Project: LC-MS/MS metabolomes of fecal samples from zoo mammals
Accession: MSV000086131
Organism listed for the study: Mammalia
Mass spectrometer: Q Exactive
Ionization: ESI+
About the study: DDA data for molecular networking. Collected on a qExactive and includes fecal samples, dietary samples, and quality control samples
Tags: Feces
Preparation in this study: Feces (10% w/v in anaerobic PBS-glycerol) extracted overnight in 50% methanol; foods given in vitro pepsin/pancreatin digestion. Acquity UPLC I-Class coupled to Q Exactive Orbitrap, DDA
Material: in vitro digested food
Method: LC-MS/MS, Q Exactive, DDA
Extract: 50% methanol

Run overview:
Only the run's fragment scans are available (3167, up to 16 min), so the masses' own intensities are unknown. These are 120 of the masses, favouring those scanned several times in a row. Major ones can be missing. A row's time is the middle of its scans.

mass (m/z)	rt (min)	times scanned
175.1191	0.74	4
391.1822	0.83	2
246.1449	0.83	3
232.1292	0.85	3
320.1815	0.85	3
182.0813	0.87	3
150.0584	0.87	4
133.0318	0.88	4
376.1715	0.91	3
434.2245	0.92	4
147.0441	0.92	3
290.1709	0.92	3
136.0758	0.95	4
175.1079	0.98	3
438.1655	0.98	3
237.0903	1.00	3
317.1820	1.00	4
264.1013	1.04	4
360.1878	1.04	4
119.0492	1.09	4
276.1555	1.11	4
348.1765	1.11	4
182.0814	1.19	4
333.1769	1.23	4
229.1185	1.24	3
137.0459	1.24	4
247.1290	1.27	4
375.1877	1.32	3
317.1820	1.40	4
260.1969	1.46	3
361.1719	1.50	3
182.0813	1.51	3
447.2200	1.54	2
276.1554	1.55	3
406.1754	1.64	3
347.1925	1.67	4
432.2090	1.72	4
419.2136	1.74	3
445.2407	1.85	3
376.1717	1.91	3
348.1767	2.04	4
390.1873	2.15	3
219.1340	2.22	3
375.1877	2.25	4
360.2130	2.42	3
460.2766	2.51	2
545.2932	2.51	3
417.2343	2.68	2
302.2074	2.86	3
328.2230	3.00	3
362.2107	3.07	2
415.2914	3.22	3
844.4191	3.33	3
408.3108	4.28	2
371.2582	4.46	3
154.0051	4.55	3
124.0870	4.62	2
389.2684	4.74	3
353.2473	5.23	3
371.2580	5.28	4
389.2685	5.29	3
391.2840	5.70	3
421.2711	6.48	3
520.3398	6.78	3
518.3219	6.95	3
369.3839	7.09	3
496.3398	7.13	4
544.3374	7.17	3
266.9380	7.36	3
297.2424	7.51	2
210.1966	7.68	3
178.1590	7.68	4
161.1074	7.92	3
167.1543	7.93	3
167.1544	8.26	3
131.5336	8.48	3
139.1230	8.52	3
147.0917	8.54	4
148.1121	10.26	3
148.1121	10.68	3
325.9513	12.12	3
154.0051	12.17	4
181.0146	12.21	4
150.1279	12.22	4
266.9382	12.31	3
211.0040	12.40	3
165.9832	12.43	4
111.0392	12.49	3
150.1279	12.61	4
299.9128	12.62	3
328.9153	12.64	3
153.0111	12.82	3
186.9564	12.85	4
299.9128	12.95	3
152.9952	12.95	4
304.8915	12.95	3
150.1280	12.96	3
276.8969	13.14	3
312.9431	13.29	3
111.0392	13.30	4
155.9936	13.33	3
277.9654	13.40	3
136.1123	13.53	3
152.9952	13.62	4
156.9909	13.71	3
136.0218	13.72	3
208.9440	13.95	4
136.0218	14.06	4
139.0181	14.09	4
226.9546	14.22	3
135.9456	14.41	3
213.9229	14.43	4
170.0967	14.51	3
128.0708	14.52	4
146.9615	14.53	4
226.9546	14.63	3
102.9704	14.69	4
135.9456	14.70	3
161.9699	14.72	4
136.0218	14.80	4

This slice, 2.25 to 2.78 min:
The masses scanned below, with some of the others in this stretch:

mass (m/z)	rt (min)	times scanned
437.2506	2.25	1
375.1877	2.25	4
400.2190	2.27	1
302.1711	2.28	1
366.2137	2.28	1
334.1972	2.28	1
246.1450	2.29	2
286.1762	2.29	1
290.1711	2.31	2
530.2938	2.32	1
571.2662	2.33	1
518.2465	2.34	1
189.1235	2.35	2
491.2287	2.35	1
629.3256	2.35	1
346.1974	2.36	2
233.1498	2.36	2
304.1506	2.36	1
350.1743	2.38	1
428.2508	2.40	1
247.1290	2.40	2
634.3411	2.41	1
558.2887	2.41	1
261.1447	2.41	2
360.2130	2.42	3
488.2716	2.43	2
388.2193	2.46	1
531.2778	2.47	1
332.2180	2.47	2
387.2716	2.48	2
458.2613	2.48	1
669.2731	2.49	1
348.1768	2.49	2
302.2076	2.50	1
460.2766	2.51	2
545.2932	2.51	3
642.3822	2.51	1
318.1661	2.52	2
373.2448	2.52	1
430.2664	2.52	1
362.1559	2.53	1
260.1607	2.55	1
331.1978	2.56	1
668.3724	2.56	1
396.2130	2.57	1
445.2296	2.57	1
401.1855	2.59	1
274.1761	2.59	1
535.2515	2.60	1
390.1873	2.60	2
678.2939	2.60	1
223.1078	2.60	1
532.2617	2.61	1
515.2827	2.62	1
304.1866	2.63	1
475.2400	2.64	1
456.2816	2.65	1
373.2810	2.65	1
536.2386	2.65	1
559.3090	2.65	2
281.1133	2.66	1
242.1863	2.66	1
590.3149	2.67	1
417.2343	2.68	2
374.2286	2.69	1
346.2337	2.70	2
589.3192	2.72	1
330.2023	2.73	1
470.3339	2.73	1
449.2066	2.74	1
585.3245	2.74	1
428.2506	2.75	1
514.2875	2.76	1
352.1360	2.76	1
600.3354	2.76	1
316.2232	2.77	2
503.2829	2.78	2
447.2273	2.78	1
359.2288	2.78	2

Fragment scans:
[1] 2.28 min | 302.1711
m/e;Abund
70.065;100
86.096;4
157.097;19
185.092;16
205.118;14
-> [M+H]+ of C13H23N3O5; a weak lead is Ser-Pro-Val, CC(C)C(NC(=O)C1CCCN1C(=O)C(N)CO)C(=O)O or something close to it. (p = 0.52). Likely class: Carboxylic acids and derivatives.
Chance of each structure for C13H23N3O5 [M+H]+: Ser-Pro-Val, CC(C)C(NC(=O)C1CCCN1C(=O)C(N)CO)C(=O)O 0.41; something else 0.59
Assigned peaks: 70.065 C4H8N+; 86.096 C5H12N+; 157.097 C7H13N2O2+; 185.092 C8H13N2O3+; 205.118 C8H17N2O4+ (loss of C5H7NO)

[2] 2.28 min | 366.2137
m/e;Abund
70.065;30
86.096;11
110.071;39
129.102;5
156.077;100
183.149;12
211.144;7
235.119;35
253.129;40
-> [M+H]+ of C17H27N5O4; a weak lead is CC(C)CC(N)C(=O)N1CCCC1C(=O)NC(Cc1cnc[nH]1)C(=O)O or something close to it. (p = 0.53).
Chance of each structure for C17H27N5O4 [M+H]+: CC(C)CC(N)C(=O)N1CCCC1C(=O)NC(Cc1cnc[nH]1)C(=O)O 0.45; CCC(C)C(N)C(=O)N1CCCC1C(=O)NC(Cc1cnc[nH]1)C(=O)O 0.06; something else 0.49
Assigned peaks: 70.065 C4H8N+; 86.096 C5H12N+; 110.071 C5H8N3+; 129.102 C6H13N2O+; 156.077 C6H10N3O2+; 183.149 C10H19N2O+; 211.144 C11H19N2O2+; 235.119 C11H15N4O2+; 253.129 C11H17N4O3+

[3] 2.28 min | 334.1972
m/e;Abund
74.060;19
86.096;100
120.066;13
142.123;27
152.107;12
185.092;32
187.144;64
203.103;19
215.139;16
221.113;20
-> [M+H]+ of C14H27N3O6; a weak lead is Thr-Thr-Ile, CCC(C)C(NC(=O)C(NC(=O)C(N)C(C)O)C(C)O)C(=O)O or something close to it. (p = 0.51).
Assigned peaks: 74.060 C3H8NO+; 86.096 C5H12N+; 120.066 C4H10NO3+; 142.123 C8H16NO+; 152.107 C9H14NO+; 185.092 C8H13N2O3+; 187.144 C9H19N2O2+; 203.103 C8H15N2O4+; 215.139 C10H19N2O3+; 221.113 C8H17N2O5+

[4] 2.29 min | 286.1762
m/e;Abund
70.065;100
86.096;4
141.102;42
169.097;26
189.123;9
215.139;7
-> [M+H]+ of C13H23N3O4; a weak lead is Ala-Pro-Val, CC(N)C(=O)N1CCCC1C(=O)NC(C(=O)O)C(C)C or something close to it. (p = 0.65). Likely class: Carboxylic acids and derivatives.
Assigned peaks: 70.065 C4H8N+; 86.096 C5H12N+; 141.102 C7H13N2O+; 169.097 C8H13N2O2+; 189.123 C8H17N2O3+ (loss of C5H7NO); 215.139 C10H19N2O3+ (loss of C3H5NO)

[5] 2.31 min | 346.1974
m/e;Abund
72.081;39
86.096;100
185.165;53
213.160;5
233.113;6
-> Ion C15H28N3O6+, likely [M+H]+ of C15H27N3O6; structure open. (p = 0.97).
Chance of each structure for C15H27N3O6 [M+H]+: Val-Leu-Asp, CC(C)CC(NC(=O)C(N)C(C)C)C(=O)NC(CC(=O)O)C(=O)O 0.11; Val-Ile-Asp, CCC(C)C(NC(=O)C(N)C(C)C)C(=O)NC(CC(=O)O)C(=O)O 0.05; Leu-Val-Asp, CC(C)CC(N)C(=O)NC(C(=O)NC(CC(=O)O)C(=O)O)C(C)C 0.03; something else 0.81
Assigned peaks: 72.081 C4H10N+; 86.096 C5H12N+; 185.165 C10H21N2O+; 213.160 C11H21N2O2+; 233.113 C9H17N2O5+

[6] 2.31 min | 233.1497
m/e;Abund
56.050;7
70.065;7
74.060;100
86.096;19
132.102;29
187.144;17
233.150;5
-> Ion C10H21N2O4+, likely [M+H]+ of C10H20N2O4; structure open. (p = 0.99). Likely class: Carboxylic acids and derivatives.
Assigned peaks: 56.050 C3H6N+; 70.065 C4H8N+; 74.060 C3H8NO+; 86.096 C5H12N+; 132.102 C6H14NO2+; 187.144 C9H19N2O2+ (loss of CH2O2); 233.150 C10H21N2O4+ (precursor)

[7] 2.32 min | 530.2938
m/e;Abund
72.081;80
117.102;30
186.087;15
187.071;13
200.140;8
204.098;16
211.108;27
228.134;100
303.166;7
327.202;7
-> Tentative composition C22H40N7O8+. (p = 0.53).
Assigned peaks: 72.081 C4H10N+; 117.102 C5H13N2O+; 186.087 C7H12N3O3+; 187.071 C7H11N2O4+; 200.140 C9H18N3O2+; 204.098 C7H14N3O4+; 211.108 C10H15N2O3+; 228.134 C10H18N3O3+; 303.166 C12H23N4O5+

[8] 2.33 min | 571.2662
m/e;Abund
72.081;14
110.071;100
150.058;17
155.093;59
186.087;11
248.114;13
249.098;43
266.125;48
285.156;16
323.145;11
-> [M+H]+ of C23H38N8O7S; a weak lead is CSCCC(NC(=O)C(NC(=O)CNC(=O)C(CCC(N)=O)NC(=O)C(N)Cc1cnc[nH]1)C(C)C)C(=O)O or something close to it. (p = 0.60). Likely class: Polypeptides.
Assigned peaks: 72.081 C4H10N+; 110.071 C5H8N3+; 150.058 C5H12NO2S+; 155.093 C6H11N4O+; 186.087 C7H12N3O3+; 248.114 C11H14N5O2+; 249.098 C11H13N4O3+; 266.125 C11H16N5O3+; 285.156 C12H21N4O4+

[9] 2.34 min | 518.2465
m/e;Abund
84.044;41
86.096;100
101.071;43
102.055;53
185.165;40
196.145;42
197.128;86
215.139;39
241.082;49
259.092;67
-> Tentative composition C21H36N5O10+. Another ion of the same compound would help confirm this. (p = 0.66).
Assigned peaks: 84.044 C4H6NO+; 86.096 C5H12N+; 101.071 C4H9N2O+; 102.055 C4H8NO2+; 185.165 C10H21N2O+; 196.145 C10H18N3O+; 197.128 C10H17N2O2+; 215.139 C10H19N2O3+; 241.082 C10H13N2O5+; 259.092 C10H15N2O6+

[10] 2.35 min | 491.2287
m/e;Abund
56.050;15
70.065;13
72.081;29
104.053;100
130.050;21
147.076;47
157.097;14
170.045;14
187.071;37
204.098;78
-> Ion C19H35N6O7S+, likely [M+H]+ of C19H34N6O7S; structure open. (p = 0.89). Likely class: Polypeptides.
Chance of each structure for C19H34N6O7S [M+H]+: CSCCC(NC(=O)CNC(=O)C(N)C(C)C)C(=O)NCC(=O)NC(CCC(N)=O)C(=O)O 0.12; CSCCC(NC(=O)C(NC(=O)CN)C(C)C)C(=O)NCC(=O)NC(CCC(N)=O)C(=O)O (in silico) 0.07; something else 0.81
Assigned peaks: 56.050 C3H6N+; 70.065 C4H8N+; 72.081 C4H10N+; 104.053 C4H10NS+; 130.050 C5H8NO3+; 147.076 C5H11N2O3+; 157.097 C7H13N2O2+; 170.045 C7H8NO4+; 187.071 C7H11N2O4+; 204.098 C7H14N3O4+

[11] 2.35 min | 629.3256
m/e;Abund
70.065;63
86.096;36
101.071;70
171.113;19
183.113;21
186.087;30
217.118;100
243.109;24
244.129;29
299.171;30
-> Ranked ion formulas (unconfirmed): C26H45N8O10+, score 0.11. Low-mass fragments fit 171.113 C8H15N2O2+, 101.071 C4H9N2O+, 86.096 C5H12N+, 70.065 C4H8N+. Commonly read as 86.096 (leucine or isoleucine immonium), 70.065 (proline immonium), though other structures fit.

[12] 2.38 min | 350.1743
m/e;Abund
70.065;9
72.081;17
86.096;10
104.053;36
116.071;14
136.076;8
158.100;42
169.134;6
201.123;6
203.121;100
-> Ion C14H28N3O5S+, likely [M+H]+ of C14H27N3O5S; structure open. This scan alone may not settle the call. (p = 0.73).
Chance of each structure for C14H27N3O5S [M+H]+: Met-Val-Thr, CSCCC(N)C(=O)NC(C(=O)NC(C(=O)O)C(C)O)C(C)C 0.07; Met-Ile-Ser, CCC(C)C(NC(=O)C(N)CCSC)C(=O)NC(CO)C(=O)O 0.03; something else 0.90
Assigned peaks: 70.065 C4H8N+; 72.081 C4H10N+; 86.096 C5H12N+; 104.053 C4H10NS+; 116.071 C5H10NO2+; 136.076 C8H10NO+; 158.100 C8H16NS+; 169.134 C9H17N2O+; 201.123 C9H17N2O3+; 203.121 C9H19N2OS+

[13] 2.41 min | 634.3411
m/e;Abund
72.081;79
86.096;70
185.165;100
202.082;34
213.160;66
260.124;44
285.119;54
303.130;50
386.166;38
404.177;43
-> Tentative composition C26H48N7O11+. (p = 0.55).
Assigned peaks: 72.081 C4H10N+; 86.096 C5H12N+; 185.165 C10H21N2O+; 202.082 C7H12N3O4+; 213.160 C11H21N2O2+; 260.124 C10H18N3O5+; 285.119 C11H17N4O5+; 303.130 C11H19N4O6+; 404.177 C15H26N5O8+

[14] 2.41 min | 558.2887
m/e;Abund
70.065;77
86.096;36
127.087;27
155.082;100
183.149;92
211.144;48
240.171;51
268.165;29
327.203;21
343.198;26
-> Tentative composition C23H40N7O9+. This spectrum alone may not be enough to confirm it. (p = 0.59).
Assigned peaks: 70.065 C4H8N+; 86.096 C5H12N+; 127.087 C6H11N2O+; 155.082 C7H11N2O2+; 183.149 C10H19N2O+; 211.144 C11H19N2O2+; 240.171 C12H22N3O2+; 268.165 C13H22N3O3+; 327.203 C15H27N4O4+; 343.198 C15H27N4O5+

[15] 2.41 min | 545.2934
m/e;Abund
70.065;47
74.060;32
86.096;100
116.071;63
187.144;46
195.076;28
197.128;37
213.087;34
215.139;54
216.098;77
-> Tentative composition C23H41N6O9+. (p = 0.56).
Chance of each structure for C23H40N6O9 [M+H]+: CCC(C)C(N)C(=O)NC(C(=O)NC(C(=O)NC(CC(N)=O)C(=O)N1CCCC1C(=O)O)C(C)O)C(C)O 0.21; something else 0.79
Assigned peaks: 70.065 C4H8N+; 74.060 C3H8NO+; 86.096 C5H12N+; 116.071 C5H10NO2+; 187.144 C9H19N2O2+; 195.076 C9H11N2O3+; 197.128 C10H17N2O2+; 213.087 C9H13N2O4+; 215.139 C10H19N2O3+; 216.098 C8H14N3O4+

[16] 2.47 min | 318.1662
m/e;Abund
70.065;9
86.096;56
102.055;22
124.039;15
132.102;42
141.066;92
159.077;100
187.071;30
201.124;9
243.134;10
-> [M+H]+ of C13H23N3O6; a weak lead is Gly-Glu-Leu, CC(C)CC(NC(=O)C(CCC(=O)O)NC(=O)CN)C(=O)O or something close to it. (p = 0.51). Likely class: Carboxylic acids and derivatives.
Chance of each structure for C13H23N3O6 [M+H]+: Gly-Glu-Leu, CC(C)CC(NC(=O)C(CCC(=O)O)NC(=O)CN)C(=O)O 0.33; Gly-Glu-Ile, CCC(C)C(NC(=O)C(CCC(=O)O)NC(=O)CN)C(=O)O 0.09; something else 0.58
Assigned peaks: 70.065 C4H8N+; 86.096 C5H12N+; 102.055 C4H8NO2+; 124.039 C6H6NO2+; 132.102 C6H14NO2+; 141.066 C6H9N2O2+; 159.077 C6H11N2O3+; 187.071 C7H11N2O4+; 201.124 C9H17N2O3+; 243.134 C11H19N2O4+ (loss of C2H5NO2)

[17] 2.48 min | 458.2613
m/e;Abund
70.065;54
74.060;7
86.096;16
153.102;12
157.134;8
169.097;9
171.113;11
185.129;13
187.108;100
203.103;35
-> Ion C20H36N5O7+, likely [M+H]+ of C20H35N5O7; structure open. This scan alone may not settle the call. (p = 0.85).
Assigned peaks: 70.065 C4H8N+; 74.060 C3H8NO+; 86.096 C5H12N+; 153.102 C8H13N2O+; 157.134 C8H17N2O+; 169.097 C8H13N2O2+; 171.113 C8H15N2O2+; 185.129 C9H17N2O2+; 187.108 C8H15N2O3+; 203.103 C8H15N2O4+

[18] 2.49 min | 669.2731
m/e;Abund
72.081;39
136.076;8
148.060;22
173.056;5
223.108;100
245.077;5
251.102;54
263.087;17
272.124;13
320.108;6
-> Low-mass fragments fit 148.060 C5H10NO4+, 136.076 C8H10NO+, 72.081 C4H10N+.

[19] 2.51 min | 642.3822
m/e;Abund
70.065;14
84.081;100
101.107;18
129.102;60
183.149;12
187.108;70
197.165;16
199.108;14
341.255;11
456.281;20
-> Tentative composition C29H52N7O9+. (p = 0.57).
Assigned peaks: 70.065 C4H8N+; 84.081 C5H10N+; 101.107 C5H13N2+; 129.102 C6H13N2O+; 183.149 C10H19N2O+; 187.108 C8H15N2O3+; 197.165 C11H21N2O+; 199.108 C9H15N2O3+; 341.255 C17H33N4O3+; 456.281 C21H38N5O6+

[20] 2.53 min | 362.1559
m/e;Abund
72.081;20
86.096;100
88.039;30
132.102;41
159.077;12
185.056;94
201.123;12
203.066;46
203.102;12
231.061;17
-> Ion C14H24N3O8+, likely [M+H]+ of C14H23N3O8; structure open. (p = 0.98).
Chance of each structure for C14H23N3O8 [M+H]+: Asp-Asp-Leu, CC(C)CC(NC(=O)C(CC(=O)O)NC(=O)C(N)CC(=O)O)C(=O)O 0.06; Asp-Asp-Ile, CCC(C)C(NC(=O)C(CC(=O)O)NC(=O)C(N)CC(=O)O)C(=O)O 0.05; something else 0.89
Assigned peaks: 72.081 C4H10N+; 86.096 C5H12N+; 88.039 C3H6NO2+; 132.102 C6H14NO2+; 159.077 C6H11N2O3+; 185.056 C7H9N2O4+; 201.123 C9H17N2O3+; 203.066 C7H11N2O5+; 203.102 C8H15N2O4+; 231.061 C8H11N2O6+

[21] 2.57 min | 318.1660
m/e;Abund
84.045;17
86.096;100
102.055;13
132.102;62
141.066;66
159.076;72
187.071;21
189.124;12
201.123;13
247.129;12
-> Ion C13H24N3O6+, likely [M+H]+ of C13H23N3O6; structure open. (p = 0.98).
Assigned peaks: 84.045 C4H6NO+; 86.096 C5H12N+; 102.055 C4H8NO2+; 132.102 C6H14NO2+; 141.066 C6H9N2O2+; 159.076 C6H11N2O3+; 187.071 C7H11N2O4+; 189.124 C8H17N2O3+; 201.123 C9H17N2O3+; 247.129 C10H19N2O5+ (loss of C3H5NO)

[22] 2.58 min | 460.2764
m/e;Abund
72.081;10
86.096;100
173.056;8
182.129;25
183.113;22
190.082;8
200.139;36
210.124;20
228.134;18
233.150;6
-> Ion C20H38N5O7+, likely [M+H]+ of C20H37N5O7; structure open. (p = 0.97). Likely class: Carboxylic acids and derivatives.
Chance of each structure for C20H37N5O7 [M+H]+: CCC(C)C(NC(=O)C(NC(=O)C(N)CCC(N)=O)C(C)C)C(=O)NC(C(=O)O)C(C)O (in silico) 0.12; CC(C)CC(NC(=O)C(NC(=O)C(N)CCC(N)=O)C(C)C)C(=O)NC(C(=O)O)C(C)O (in silico) 0.04; something else 0.84
Assigned peaks: 72.081 C4H10N+; 86.096 C5H12N+; 173.056 C6H9N2O4+; 182.129 C9H16N3O+; 183.113 C9H15N2O2+; 190.082 C6H12N3O4+; 200.139 C9H18N3O2+; 210.124 C10H16N3O2+; 228.134 C10H18N3O3+; 233.150 C10H21N2O4+

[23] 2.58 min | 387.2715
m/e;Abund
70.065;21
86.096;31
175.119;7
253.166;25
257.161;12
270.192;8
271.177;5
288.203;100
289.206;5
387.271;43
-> Ion C17H35N6O4+, likely [M+H]+ of C17H34N6O4; structure open. (p = 0.99). Likely class: Polypeptides.
Assigned peaks: 70.065 C4H8N+; 86.096 C5H12N+; 175.119 C6H15N4O2+; 253.166 C12H21N4O2+; 257.161 C11H21N4O3+; 270.192 C12H24N5O2+; 271.177 C12H23N4O3+; 288.203 C12H26N5O3+ (loss of C5H9NO); 387.271 C17H35N6O4+ (precursor)

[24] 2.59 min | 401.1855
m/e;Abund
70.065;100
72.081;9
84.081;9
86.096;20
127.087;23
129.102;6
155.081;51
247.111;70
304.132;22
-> Ion C17H29N4O5S+, likely [M+H]+ of C17H28N4O5S; structure open. (p = 1.00). Likely class: Polypeptides.
Chance of each structure for C17H28N4O5S [M+H]+: CSCCC(NC(=O)C1CCCN1C(=O)CNC(=O)C1CCCN1)C(=O)O (in silico) 0.20; something else 0.80
Assigned peaks: 70.065 C4H8N+; 72.081 C4H10N+; 84.081 C5H10N+; 86.096 C5H12N+; 127.087 C6H11N2O+; 129.102 C6H13N2O+; 155.081 C7H11N2O2+; 247.111 C10H19N2O3S+; 304.132 C12H22N3O4S+ (loss of C5H7NO)

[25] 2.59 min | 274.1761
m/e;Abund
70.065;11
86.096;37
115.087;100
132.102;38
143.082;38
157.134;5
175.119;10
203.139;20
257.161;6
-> Ion C12H24N3O4+, likely [M+H]+ of C12H23N3O4; structure open. (p = 0.99).
Chance of each structure for C12H23N3O4 [M+H]+: Ala-Ala-Leu, CC(C)CC(NC(=O)C(C)NC(=O)C(C)N)C(=O)O 0.19; Ala-Ala-Ile, CCC(C)C(NC(=O)C(C)NC(=O)C(C)N)C(=O)O 0.14; something else 0.67
Assigned peaks: 70.065 C4H8N+; 86.096 C5H12N+; 115.087 C5H11N2O+; 132.102 C6H14NO2+; 143.082 C6H11N2O2+; 157.134 C8H17N2O+; 203.139 C9H19N2O3+ (loss of C3H5NO)

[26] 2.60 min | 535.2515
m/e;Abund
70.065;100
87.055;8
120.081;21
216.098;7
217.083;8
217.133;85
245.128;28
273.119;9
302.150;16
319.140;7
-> Ion C24H35N6O8+, likely [M+H]+ of C24H34N6O8; structure open. (p = 0.82). Likely class: Polypeptides.
Assigned peaks: 70.065 C4H8N+; 87.055 C3H7N2O+; 120.081 C8H10N+; 216.098 C8H14N3O4+; 217.133 C13H17N2O+; 245.128 C14H17N2O2+; 273.119 C10H17N4O5+; 302.150 C16H20N3O3+

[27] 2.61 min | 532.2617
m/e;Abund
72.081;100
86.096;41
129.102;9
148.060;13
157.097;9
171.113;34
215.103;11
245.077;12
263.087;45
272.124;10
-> Ion C22H38N5O10+, likely [M+H]+ of C22H37N5O10; structure open. (p = 0.90).
Chance of each structure for C22H37N5O10 [M+H]+: CCC(C)C(N)C(=O)NCC(=O)NC(C(=O)NC(CC(=O)O)C(=O)NC(CCC(=O)O)C(=O)O)C(C)C (in silico) 0.12; something else 0.88
Assigned peaks: 72.081 C4H10N+; 86.096 C5H12N+; 129.102 C6H13N2O+; 148.060 C5H10NO4+; 157.097 C7H13N2O2+; 171.113 C8H15N2O2+; 215.103 C9H15N2O4+; 245.077 C9H13N2O6+; 263.087 C9H15N2O7+; 272.124 C11H18N3O5+

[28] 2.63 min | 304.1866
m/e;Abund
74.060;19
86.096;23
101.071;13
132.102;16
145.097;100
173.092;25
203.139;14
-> Ion C13H26N3O5+, likely [M+H]+ of C13H25N3O5; structure open. (p = 0.89).
Chance of each structure for C13H25N3O5 [M+H]+: Thr-Ala-Leu, CC(C)CC(NC(=O)C(C)NC(=O)C(N)C(C)O)C(=O)O 0.10; Thr-Ala-Ile, CCC(C)C(NC(=O)C(C)NC(=O)C(N)C(C)O)C(=O)O 0.10; something else 0.80
Assigned peaks: 74.060 C3H8NO+; 86.096 C5H12N+; 101.071 C4H9N2O+; 132.102 C6H14NO2+; 145.097 C6H13N2O2+; 173.092 C7H13N2O3+; 203.139 C9H19N2O3+

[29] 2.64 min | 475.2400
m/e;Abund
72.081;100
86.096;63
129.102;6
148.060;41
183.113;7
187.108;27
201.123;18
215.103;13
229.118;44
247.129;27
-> Composition C20H35N4O9+; not identified further. (p = 1.00).
Assigned peaks: 72.081 C4H10N+; 86.096 C5H12N+; 129.102 C6H13N2O+; 148.060 C5H10NO4+; 183.113 C9H15N2O2+; 187.108 C8H15N2O3+; 201.123 C9H17N2O3+; 215.103 C9H15N2O4+; 229.118 C10H17N2O4+; 247.129 C10H19N2O5+

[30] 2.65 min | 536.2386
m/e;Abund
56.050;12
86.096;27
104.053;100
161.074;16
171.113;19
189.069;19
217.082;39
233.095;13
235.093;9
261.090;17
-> Ion C21H38N5O9S+, likely [M+H]+ of C21H37N5O9S; structure open. (p = 0.98). Likely class: Polypeptides.
Assigned peaks: 56.050 C3H6N+; 86.096 C5H12N+; 104.053 C4H10NS+; 161.074 C6H13N2OS+; 171.113 C8H15N2O2+; 217.082 C8H13N2O5+; 235.093 C8H15N2O6+

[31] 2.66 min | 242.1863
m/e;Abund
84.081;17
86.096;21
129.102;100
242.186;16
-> Composition C12H24N3O2+; not identified further. (p = 0.98). Likely class: Carboxylic acids and derivatives.
Chance of each structure: isoleucyl-lysine, CCC(C)C(N)C(=O)NC(CCCCN)C(=O)O as [M+H-H2O]+ 0.09; 3-(4-aminobutyl)-6-(2-methylpropyl)piperazine-2,5-dione, CC(C)CC1NC(=O)C(CCCCN)NC1=O as [M+H]+ 0.08; something else 0.83
Assigned peaks: 84.081 C5H10N+; 86.096 C5H12N+; 129.102 C6H13N2O+; 242.186 C12H24N3O2+ (precursor)

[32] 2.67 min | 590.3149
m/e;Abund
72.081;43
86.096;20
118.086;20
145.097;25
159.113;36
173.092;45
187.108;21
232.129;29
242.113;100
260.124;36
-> Low-mass fragments fit 173.092 C7H13N2O3+, 159.113 C7H15N2O2+, 145.097 C6H13N2O2+, 118.086 C5H12NO2+, 86.096 C5H12N+, 72.081 C4H10N+. Commonly read as 86.096 (leucine or isoleucine immonium), though other structures fit.

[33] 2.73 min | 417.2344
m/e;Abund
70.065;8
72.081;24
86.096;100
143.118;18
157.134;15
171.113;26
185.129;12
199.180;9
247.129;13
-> Ion C18H33N4O7+, likely [M+H]+ of C18H32N4O7; structure open. (p = 1.00). Likely class: Polypeptides.
Assigned peaks: 70.065 C4H8N+; 72.081 C4H10N+; 86.096 C5H12N+; 143.118 C7H15N2O+; 157.134 C8H17N2O+; 171.113 C8H15N2O2+; 185.129 C9H17N2O2+; 199.180 C11H23N2O+; 247.129 C10H19N2O5+

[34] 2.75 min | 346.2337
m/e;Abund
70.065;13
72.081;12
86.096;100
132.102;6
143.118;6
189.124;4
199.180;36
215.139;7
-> [M+H]+ of C16H31N3O5; a weak lead is Leu-Leu-Thr, CC(C)CC(N)C(=O)NC(CC(C)C)C(=O)NC(C(=O)O)C(C)O or something close to it. (p = 0.50).
Assigned peaks: 70.065 C4H8N+; 72.081 C4H10N+; 86.096 C5H12N+; 132.102 C6H14NO2+; 143.118 C7H15N2O+; 189.124 C8H17N2O3+; 199.180 C11H23N2O+; 215.139 C10H19N2O3+

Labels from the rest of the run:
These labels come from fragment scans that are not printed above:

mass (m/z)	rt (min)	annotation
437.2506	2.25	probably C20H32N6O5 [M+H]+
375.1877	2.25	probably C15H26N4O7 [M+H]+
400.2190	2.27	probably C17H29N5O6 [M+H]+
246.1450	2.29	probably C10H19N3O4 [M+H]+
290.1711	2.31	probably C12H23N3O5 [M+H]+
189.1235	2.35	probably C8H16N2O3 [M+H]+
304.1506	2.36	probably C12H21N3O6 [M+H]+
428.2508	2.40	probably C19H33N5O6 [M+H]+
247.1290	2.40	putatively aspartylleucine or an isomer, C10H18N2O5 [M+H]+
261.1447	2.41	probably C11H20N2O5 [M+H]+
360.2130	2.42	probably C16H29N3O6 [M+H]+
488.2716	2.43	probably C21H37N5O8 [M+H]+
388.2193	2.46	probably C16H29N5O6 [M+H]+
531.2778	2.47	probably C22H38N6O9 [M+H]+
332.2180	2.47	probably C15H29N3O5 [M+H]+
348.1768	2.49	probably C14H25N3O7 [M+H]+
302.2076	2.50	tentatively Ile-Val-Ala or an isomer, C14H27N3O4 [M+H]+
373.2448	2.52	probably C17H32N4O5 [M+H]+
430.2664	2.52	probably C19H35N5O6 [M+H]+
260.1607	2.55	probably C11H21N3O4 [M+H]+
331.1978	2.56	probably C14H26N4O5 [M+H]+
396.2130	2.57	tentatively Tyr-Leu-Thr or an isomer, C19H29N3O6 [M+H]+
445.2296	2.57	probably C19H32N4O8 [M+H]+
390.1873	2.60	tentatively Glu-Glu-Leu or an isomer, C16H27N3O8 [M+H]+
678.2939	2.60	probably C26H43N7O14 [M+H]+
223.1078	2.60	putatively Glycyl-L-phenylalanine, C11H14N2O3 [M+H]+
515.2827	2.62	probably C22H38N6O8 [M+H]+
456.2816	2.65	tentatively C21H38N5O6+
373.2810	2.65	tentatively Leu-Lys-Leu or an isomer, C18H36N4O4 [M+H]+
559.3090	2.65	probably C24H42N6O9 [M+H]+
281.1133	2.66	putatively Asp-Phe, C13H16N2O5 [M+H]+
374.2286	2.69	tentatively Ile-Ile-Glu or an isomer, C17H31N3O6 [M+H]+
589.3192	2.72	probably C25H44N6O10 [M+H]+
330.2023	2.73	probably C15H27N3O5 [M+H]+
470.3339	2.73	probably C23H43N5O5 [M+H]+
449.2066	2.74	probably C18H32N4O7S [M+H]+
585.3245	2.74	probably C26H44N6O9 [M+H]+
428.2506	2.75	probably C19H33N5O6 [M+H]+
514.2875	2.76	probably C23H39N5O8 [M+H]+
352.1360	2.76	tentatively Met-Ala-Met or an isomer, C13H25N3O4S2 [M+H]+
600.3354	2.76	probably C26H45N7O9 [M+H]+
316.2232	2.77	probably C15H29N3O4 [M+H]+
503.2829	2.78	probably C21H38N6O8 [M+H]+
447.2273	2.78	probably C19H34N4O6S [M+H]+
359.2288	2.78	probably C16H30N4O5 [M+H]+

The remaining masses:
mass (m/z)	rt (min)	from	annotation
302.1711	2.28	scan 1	tentatively Ser-Pro-Val or an isomer, C13H23N3O5 [M+H]+
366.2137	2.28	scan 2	tentatively CC(C)CC(N)C(=O)N1CCCC1C(=O)NC(Cc1cnc[nH]1)C(=O)O or an isomer, C17H27N5O4 [M+H]+
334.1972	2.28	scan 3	tentatively Thr-Thr-Ile or an isomer, C14H27N3O6 [M+H]+
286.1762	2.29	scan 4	tentatively Ala-Pro-Val or an isomer, C13H23N3O4 [M+H]+
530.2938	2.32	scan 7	tentatively C22H40N7O8+
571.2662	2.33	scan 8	tentatively CSCCC(NC(=O)C(NC(=O)CNC(=O)C(CCC(N)=O)NC(=O)C(N)Cc1cnc[nH]1)C(C)C)C(=O)O or an isomer, C23H38N8O7S [M+H]+
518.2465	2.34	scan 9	tentatively C21H36N5O10+
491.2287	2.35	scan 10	probably C19H34N6O7S [M+H]+
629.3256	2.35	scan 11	unlabelled
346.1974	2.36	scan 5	probably C15H27N3O6 [M+H]+
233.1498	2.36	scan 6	probably C10H20N2O4 [M+H]+
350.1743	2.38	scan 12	probably C14H27N3O5S [M+H]+
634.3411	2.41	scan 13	tentatively C26H48N7O11+
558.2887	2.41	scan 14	tentatively C23H40N7O9+
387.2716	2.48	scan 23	probably C17H34N6O4 [M+H]+
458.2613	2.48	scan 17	probably C20H35N5O7 [M+H]+
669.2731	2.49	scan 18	unlabelled
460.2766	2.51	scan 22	probably C20H37N5O7 [M+H]+
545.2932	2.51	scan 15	tentatively C23H41N6O9+
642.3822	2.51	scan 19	tentatively C29H52N7O9+
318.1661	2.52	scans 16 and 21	tentatively Gly-Glu-Leu or an isomer, C13H23N3O6 [M+H]+
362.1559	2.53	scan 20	probably C14H23N3O8 [M+H]+
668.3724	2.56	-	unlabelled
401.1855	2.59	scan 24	probably C17H28N4O5S [M+H]+
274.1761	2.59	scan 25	probably C12H23N3O4 [M+H]+
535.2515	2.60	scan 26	probably C24H34N6O8 [M+H]+
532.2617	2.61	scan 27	probably C22H37N5O10 [M+H]+
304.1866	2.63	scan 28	probably C13H25N3O5 [M+H]+
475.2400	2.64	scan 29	C20H35N4O9+
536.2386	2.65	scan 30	probably C21H37N5O9S [M+H]+
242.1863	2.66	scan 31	C12H24N3O2+
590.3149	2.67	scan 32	unlabelled
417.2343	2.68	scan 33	probably C18H32N4O7 [M+H]+
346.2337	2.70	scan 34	tentatively Leu-Leu-Thr or an isomer, C16H31N3O5 [M+H]+